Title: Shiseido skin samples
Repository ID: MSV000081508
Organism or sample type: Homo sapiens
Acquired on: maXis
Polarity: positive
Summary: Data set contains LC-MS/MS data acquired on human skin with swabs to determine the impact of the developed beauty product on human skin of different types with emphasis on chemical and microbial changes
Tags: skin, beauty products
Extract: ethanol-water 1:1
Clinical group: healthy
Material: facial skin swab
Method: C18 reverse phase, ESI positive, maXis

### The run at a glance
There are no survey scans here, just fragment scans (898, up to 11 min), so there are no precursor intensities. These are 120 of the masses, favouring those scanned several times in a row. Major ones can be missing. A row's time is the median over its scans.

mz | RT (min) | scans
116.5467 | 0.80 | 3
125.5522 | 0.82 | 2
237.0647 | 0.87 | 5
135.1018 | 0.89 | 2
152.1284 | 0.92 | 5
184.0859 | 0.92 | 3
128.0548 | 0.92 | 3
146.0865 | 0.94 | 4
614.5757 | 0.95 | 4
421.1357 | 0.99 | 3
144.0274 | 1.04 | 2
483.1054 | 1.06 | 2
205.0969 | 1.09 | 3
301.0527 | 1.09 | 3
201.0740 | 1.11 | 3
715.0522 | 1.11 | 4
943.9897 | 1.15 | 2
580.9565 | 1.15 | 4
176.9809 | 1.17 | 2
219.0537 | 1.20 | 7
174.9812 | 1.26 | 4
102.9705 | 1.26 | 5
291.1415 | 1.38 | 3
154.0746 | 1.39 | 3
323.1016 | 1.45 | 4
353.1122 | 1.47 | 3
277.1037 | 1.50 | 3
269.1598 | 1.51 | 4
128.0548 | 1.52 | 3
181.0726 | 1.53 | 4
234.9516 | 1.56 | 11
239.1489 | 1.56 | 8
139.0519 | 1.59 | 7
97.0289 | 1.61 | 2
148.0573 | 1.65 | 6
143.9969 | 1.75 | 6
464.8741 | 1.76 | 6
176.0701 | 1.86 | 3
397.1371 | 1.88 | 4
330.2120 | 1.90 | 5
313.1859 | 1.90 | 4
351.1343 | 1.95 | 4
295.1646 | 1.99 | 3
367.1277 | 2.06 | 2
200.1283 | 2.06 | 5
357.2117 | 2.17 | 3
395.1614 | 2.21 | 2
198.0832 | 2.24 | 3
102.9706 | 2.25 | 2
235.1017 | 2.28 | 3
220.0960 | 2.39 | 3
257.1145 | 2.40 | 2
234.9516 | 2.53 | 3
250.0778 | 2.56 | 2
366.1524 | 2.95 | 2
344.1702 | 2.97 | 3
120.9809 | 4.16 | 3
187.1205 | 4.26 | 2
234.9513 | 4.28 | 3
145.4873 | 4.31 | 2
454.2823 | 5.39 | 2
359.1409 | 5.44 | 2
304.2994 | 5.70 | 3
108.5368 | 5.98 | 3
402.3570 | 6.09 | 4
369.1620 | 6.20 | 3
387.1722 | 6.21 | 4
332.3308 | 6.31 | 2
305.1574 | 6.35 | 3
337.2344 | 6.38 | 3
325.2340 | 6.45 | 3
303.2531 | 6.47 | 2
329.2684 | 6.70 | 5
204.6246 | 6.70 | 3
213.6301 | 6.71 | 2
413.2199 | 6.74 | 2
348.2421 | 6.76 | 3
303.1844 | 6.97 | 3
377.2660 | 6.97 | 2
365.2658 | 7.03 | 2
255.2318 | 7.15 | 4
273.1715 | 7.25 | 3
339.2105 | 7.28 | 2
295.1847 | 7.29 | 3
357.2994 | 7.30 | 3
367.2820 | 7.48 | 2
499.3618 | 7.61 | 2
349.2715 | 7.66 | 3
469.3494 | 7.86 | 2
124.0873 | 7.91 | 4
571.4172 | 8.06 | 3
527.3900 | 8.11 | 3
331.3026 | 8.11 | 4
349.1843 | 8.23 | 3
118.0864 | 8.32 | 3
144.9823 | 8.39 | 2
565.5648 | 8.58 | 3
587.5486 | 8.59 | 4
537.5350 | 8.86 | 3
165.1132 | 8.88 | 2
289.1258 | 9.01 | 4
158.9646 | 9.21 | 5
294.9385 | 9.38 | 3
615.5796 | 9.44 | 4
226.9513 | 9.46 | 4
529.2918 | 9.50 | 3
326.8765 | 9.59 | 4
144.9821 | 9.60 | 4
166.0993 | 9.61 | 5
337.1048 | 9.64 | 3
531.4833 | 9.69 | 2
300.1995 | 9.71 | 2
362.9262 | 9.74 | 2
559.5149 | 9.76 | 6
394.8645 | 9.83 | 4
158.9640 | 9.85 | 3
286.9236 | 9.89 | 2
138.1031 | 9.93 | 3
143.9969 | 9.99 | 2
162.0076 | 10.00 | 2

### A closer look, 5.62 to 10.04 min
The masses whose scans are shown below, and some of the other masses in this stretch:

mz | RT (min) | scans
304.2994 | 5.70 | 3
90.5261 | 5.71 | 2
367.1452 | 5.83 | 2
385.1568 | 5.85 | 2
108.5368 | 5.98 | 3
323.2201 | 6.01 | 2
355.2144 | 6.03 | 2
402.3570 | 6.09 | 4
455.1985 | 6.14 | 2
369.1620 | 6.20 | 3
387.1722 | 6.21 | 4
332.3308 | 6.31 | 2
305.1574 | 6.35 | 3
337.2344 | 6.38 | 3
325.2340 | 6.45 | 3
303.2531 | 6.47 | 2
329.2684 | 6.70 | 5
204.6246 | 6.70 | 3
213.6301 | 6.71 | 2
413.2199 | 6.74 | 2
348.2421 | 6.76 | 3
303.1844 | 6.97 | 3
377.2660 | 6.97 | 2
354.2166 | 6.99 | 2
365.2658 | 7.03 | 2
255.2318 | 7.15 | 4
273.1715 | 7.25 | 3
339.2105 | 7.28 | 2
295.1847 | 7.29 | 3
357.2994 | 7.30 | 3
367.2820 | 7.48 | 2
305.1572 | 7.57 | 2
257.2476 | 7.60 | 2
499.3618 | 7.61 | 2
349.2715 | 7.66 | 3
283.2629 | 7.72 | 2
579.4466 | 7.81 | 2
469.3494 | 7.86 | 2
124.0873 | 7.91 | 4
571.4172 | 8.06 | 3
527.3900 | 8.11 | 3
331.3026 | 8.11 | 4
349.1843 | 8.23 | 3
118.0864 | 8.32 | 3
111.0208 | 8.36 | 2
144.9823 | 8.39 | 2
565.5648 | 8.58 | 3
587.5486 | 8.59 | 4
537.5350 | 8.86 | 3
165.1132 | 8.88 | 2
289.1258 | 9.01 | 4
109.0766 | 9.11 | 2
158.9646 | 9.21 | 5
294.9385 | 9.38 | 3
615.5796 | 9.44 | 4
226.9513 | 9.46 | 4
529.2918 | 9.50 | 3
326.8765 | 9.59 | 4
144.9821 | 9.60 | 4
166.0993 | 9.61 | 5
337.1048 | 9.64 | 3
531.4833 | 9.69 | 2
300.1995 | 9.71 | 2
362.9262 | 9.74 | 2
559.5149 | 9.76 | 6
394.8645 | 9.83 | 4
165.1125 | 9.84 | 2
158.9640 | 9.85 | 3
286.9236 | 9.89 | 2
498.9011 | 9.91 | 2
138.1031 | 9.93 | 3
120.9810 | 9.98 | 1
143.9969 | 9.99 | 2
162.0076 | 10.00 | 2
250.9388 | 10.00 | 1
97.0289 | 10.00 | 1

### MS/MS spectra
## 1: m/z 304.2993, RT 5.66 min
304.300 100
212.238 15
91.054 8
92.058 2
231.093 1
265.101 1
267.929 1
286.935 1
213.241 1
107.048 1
The ion is C21H38N+. Estimated probability 0.94. Likely class: Benzene and substituted derivatives. A better scan would help confirm this.
Annotated peaks:
304.300 = C21H38N+ precursor
212.238 = C14H30N+ loss of C7H8
91.054 = C7H7+

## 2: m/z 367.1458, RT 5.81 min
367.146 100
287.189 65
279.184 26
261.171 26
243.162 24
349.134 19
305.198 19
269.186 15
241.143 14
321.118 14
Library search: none. Formula: undetermined. Neutral losses: H2O to 349.134, SO3 to 287.189.

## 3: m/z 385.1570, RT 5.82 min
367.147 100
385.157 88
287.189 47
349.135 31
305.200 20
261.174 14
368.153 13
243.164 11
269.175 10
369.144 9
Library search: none. Candidate ion formulas, none certain: C21H25N2O3S+, score 0.24. Neutral losses: H2O to 367.147, 2 H2O to 349.135, SO3 to 305.200.

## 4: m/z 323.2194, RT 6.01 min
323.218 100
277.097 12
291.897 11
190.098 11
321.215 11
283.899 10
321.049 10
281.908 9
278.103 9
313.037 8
Tentative composition C17H32NaO4+. This ion alone may not settle the call.

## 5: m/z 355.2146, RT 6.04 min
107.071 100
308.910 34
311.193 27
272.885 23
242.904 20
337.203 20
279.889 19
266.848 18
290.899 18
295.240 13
Tentative composition C16H35O6S+. A better scan would help confirm this. Much of the strong signal is not assigned to this ion.

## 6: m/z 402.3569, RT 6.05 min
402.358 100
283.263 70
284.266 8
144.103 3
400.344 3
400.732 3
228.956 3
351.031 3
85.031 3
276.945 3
[M]+ of C23H48NO4; a weak lead is 2-hexadecanoyloxyethyl-bis(2-hydroxyethyl)-methylazanium, CCCCCCCCCCCCCCCC(=O)OCC[N+](C)(CCO)CCO or something close to it. A better scan would help confirm this. Estimated probability 0.64.
Annotated peaks:
402.358 = C23H48NO4+ precursor
283.263 = C18H35O2+ loss of C5H13NO2
144.103 = C7H14NO2+

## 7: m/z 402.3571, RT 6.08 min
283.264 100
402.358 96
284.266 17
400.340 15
[M]+ of C23H48NO4; a weak lead is 2-hexadecanoyloxyethyl-bis(2-hydroxyethyl)-methylazanium, CCCCCCCCCCCCCCCC(=O)OCC[N+](C)(CCO)CCO or something close to it. A better scan would help confirm this. Estimated probability 0.64.
Annotated peaks:
402.358 = C23H48NO4+ precursor
283.264 = C18H35O2+ loss of C5H13NO2

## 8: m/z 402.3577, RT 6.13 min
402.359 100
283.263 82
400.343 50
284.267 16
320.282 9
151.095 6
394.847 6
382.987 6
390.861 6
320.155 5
[M]+ of C23H48NO4; a weak lead is 2-hexadecanoyloxyethyl-bis(2-hydroxyethyl)-methylazanium, CCCCCCCCCCCCCCCC(=O)OCC[N+](C)(CCO)CCO or something close to it. A better scan would help confirm this. Estimated probability 0.64.
Annotated peaks:
402.359 = C23H48NO4+ precursor
320.282 = C17H38NO4+ loss of C6H10
283.263 = C18H35O2+ loss of C5H13NO2
151.095 = C6H15O4+

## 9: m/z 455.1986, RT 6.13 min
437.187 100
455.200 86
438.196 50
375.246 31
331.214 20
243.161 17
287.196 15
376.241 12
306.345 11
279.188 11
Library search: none. Candidate ion formulas, none certain: C18H36N2O7PS+, score 0.13. Neutral losses: H2O to 437.187, SO3 to 375.246.

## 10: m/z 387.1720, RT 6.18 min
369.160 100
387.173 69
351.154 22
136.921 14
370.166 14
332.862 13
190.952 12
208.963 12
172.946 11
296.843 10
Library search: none. Candidate ion formulas, none certain: C15H33O7P2+, score 0.12. Neutral losses: H2O to 369.160.

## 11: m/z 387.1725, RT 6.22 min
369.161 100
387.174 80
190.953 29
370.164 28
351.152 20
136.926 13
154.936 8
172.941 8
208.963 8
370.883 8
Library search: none. Formula: undetermined. Neutral losses: H2O to 369.161, 2 H2O to 351.152.

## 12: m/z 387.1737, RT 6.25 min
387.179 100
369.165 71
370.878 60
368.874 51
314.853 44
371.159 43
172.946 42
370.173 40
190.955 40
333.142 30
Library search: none. Formula: undetermined. Neutral losses: H2O to 369.165, 3 H2O to 333.142.

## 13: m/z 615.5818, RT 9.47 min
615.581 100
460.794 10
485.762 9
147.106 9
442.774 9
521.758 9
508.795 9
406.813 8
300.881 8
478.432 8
Tentative composition C38H76N2NaO2+. This ion alone may not settle the call.

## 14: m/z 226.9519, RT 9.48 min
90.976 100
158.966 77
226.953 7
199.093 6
Reads as salt cluster ion. A better scan would help confirm this. Estimated probability 0.95.

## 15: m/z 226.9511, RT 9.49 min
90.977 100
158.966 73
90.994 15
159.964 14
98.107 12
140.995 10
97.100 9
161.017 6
Reads as salt cluster ion. A better scan would help confirm this. Estimated probability 0.95.

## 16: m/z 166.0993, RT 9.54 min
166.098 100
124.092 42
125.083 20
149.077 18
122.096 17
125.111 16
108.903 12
Tentative composition C8H12N3O+. A better scan would help confirm this.

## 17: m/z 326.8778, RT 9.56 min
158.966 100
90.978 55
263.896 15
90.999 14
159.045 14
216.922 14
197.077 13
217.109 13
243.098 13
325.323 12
Reads as salt cluster ion (C2H6O6Cl2Na4K+). A better scan would help confirm this. Estimated probability 0.94.

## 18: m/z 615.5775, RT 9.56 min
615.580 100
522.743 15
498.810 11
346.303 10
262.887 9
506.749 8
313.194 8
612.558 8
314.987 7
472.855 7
Tentative composition C38H76N2NaO2+. This ion alone may not settle the call.

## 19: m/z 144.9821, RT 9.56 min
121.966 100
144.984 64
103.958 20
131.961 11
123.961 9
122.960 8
Reads as inorganic or metal-containing ion. Estimated probability 0.80.

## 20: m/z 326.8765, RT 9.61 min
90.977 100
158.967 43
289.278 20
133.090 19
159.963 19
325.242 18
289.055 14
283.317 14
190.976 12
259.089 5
Reads as inorganic or metal-containing ion. Estimated probability 0.80.

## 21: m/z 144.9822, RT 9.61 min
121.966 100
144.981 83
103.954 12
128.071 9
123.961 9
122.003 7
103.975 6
Reads as inorganic or metal-containing ion. Estimated probability 0.80.

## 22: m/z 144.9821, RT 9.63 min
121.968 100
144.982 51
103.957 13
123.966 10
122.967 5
Reads as inorganic or metal-containing ion. Estimated probability 0.80.

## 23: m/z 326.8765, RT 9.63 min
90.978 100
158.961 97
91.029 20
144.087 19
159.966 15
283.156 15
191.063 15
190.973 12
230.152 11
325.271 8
Reads as salt cluster ion (C2H6O6Cl2Na4K+). A better scan would help confirm this. Estimated probability 0.94.

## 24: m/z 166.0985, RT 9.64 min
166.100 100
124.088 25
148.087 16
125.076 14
The ion is C8H12N3O+. A better scan would help confirm this. Estimated probability 0.96.
Annotated peaks:
148.087 = C8H10N3+ loss of H2O
124.088 = C6H10N3+ loss of C2H2O

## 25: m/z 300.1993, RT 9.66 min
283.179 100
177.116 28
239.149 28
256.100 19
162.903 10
Tentative composition C19H26NO2+. A better scan would help confirm this. Much of the strong signal is not assigned to this ion.

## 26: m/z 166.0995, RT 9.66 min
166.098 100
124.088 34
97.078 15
Tentative composition C8H12N3O+. A better scan would help confirm this.

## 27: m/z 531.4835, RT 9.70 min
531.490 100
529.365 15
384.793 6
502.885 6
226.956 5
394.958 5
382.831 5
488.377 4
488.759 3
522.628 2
The ion is C32H64N2NaO2+. This ion alone may not settle the call.

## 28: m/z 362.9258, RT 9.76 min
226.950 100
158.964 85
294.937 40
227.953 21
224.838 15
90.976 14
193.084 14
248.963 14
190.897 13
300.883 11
Reads as salt cluster ion. Estimated probability 0.80.

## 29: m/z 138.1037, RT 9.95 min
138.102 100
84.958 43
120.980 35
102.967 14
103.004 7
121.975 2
Tentative composition C7H12N3+. A better scan would help confirm this.

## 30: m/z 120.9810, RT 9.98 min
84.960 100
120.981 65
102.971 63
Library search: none. Formula: undetermined. Neutral losses: H2O to 102.971, 2 H2O to 84.960.

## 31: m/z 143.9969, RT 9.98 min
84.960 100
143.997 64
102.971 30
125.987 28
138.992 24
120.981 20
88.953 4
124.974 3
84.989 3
Reads as inorganic or metal-containing ion. Estimated probability 0.80.

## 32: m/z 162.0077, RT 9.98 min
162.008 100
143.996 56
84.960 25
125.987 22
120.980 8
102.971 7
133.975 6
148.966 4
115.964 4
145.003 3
Reads as inorganic or metal-containing ion. Estimated probability 0.80.

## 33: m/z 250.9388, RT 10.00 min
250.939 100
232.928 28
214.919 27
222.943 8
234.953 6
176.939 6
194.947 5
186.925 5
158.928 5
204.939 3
Reads as inorganic or metal-containing ion. Estimated probability 0.80.

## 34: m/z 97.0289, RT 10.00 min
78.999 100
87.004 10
Tentative composition C5H5O2+. A better scan would help confirm this.

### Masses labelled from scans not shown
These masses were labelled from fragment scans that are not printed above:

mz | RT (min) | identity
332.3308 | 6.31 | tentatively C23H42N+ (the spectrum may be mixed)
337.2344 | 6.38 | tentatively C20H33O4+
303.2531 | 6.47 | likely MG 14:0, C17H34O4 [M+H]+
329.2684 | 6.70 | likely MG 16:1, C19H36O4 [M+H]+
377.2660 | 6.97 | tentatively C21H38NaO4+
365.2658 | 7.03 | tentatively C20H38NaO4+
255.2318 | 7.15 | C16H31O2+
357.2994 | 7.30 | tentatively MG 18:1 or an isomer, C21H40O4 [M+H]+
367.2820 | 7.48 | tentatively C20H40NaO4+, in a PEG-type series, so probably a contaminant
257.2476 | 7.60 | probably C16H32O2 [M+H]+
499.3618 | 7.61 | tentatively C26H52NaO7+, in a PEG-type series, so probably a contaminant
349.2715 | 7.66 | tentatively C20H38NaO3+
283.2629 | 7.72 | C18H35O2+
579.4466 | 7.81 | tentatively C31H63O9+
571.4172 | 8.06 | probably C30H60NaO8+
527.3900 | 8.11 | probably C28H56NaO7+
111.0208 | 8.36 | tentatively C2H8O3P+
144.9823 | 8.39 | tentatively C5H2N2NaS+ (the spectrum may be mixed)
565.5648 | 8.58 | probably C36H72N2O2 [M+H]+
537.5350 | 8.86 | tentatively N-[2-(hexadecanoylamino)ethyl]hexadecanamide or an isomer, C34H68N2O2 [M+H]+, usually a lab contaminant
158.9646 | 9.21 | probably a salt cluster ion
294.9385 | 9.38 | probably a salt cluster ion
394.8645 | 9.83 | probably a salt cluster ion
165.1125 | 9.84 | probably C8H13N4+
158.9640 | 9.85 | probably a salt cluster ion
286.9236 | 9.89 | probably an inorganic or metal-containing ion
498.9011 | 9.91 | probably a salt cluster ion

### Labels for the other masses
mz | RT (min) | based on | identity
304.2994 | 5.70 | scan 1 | probably C21H38N+
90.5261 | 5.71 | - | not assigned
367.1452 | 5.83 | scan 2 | not assigned
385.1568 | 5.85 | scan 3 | not assigned
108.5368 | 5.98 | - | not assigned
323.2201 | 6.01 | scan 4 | tentatively C17H32NaO4+
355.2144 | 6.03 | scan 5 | tentatively C16H35O6S+ (the spectrum may be mixed)
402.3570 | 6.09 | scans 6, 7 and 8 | tentatively 2-hexadecanoyloxyethyl-bis(2-hydroxyethyl)-methylazanium or an isomer, C23H48NO4 [M]+, usually a lab contaminant
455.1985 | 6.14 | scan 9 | not assigned
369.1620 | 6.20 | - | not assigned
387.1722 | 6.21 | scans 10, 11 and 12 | not assigned
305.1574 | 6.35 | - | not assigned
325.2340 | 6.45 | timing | probably [M+Na]+ of the molecule that gives 303.2531 (likely MG 14:0)
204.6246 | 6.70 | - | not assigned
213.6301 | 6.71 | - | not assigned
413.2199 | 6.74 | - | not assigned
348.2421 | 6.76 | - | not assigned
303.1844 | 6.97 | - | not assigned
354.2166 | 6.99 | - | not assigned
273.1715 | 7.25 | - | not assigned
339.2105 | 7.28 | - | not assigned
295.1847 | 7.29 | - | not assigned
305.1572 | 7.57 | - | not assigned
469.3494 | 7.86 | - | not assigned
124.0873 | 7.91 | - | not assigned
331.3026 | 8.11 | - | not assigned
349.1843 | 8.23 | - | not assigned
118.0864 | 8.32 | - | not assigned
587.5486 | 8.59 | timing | probably [M+Na]+ of the molecule that gives 565.5648 (C36H72N2O2)
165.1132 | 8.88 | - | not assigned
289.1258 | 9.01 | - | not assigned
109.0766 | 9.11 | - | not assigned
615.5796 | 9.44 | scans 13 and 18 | tentatively C38H76N2NaO2+
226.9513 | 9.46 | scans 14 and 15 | probably a salt cluster ion
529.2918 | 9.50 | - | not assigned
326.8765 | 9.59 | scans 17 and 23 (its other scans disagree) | probably a salt cluster ion
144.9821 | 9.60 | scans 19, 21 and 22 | probably an inorganic or metal-containing ion
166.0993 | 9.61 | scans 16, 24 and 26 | tentatively C8H12N3O+
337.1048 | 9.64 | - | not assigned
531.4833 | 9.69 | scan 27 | probably C32H64N2NaO2+
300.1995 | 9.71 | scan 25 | tentatively C19H26NO2+ (the spectrum may be mixed)
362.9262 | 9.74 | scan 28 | probably a salt cluster ion
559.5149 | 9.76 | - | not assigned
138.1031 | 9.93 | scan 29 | tentatively C7H12N3+
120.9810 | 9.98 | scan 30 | not assigned
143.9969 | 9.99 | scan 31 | probably an inorganic or metal-containing ion
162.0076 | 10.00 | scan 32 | probably an inorganic or metal-containing ion
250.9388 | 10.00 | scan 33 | probably an inorganic or metal-containing ion
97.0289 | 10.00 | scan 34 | tentatively C5H5O2+

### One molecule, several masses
- At 6.47 min, 2 masses probably come from one molecule, likely MG 14:0 (C17H34O4): 303.2531 [M+H]+ and 325.2340 [M+Na]+.
- At 8.58 min, 2 masses probably come from one molecule, C36H72N2O2: 565.5648 [M+H]+ and 587.5486 [M+Na]+.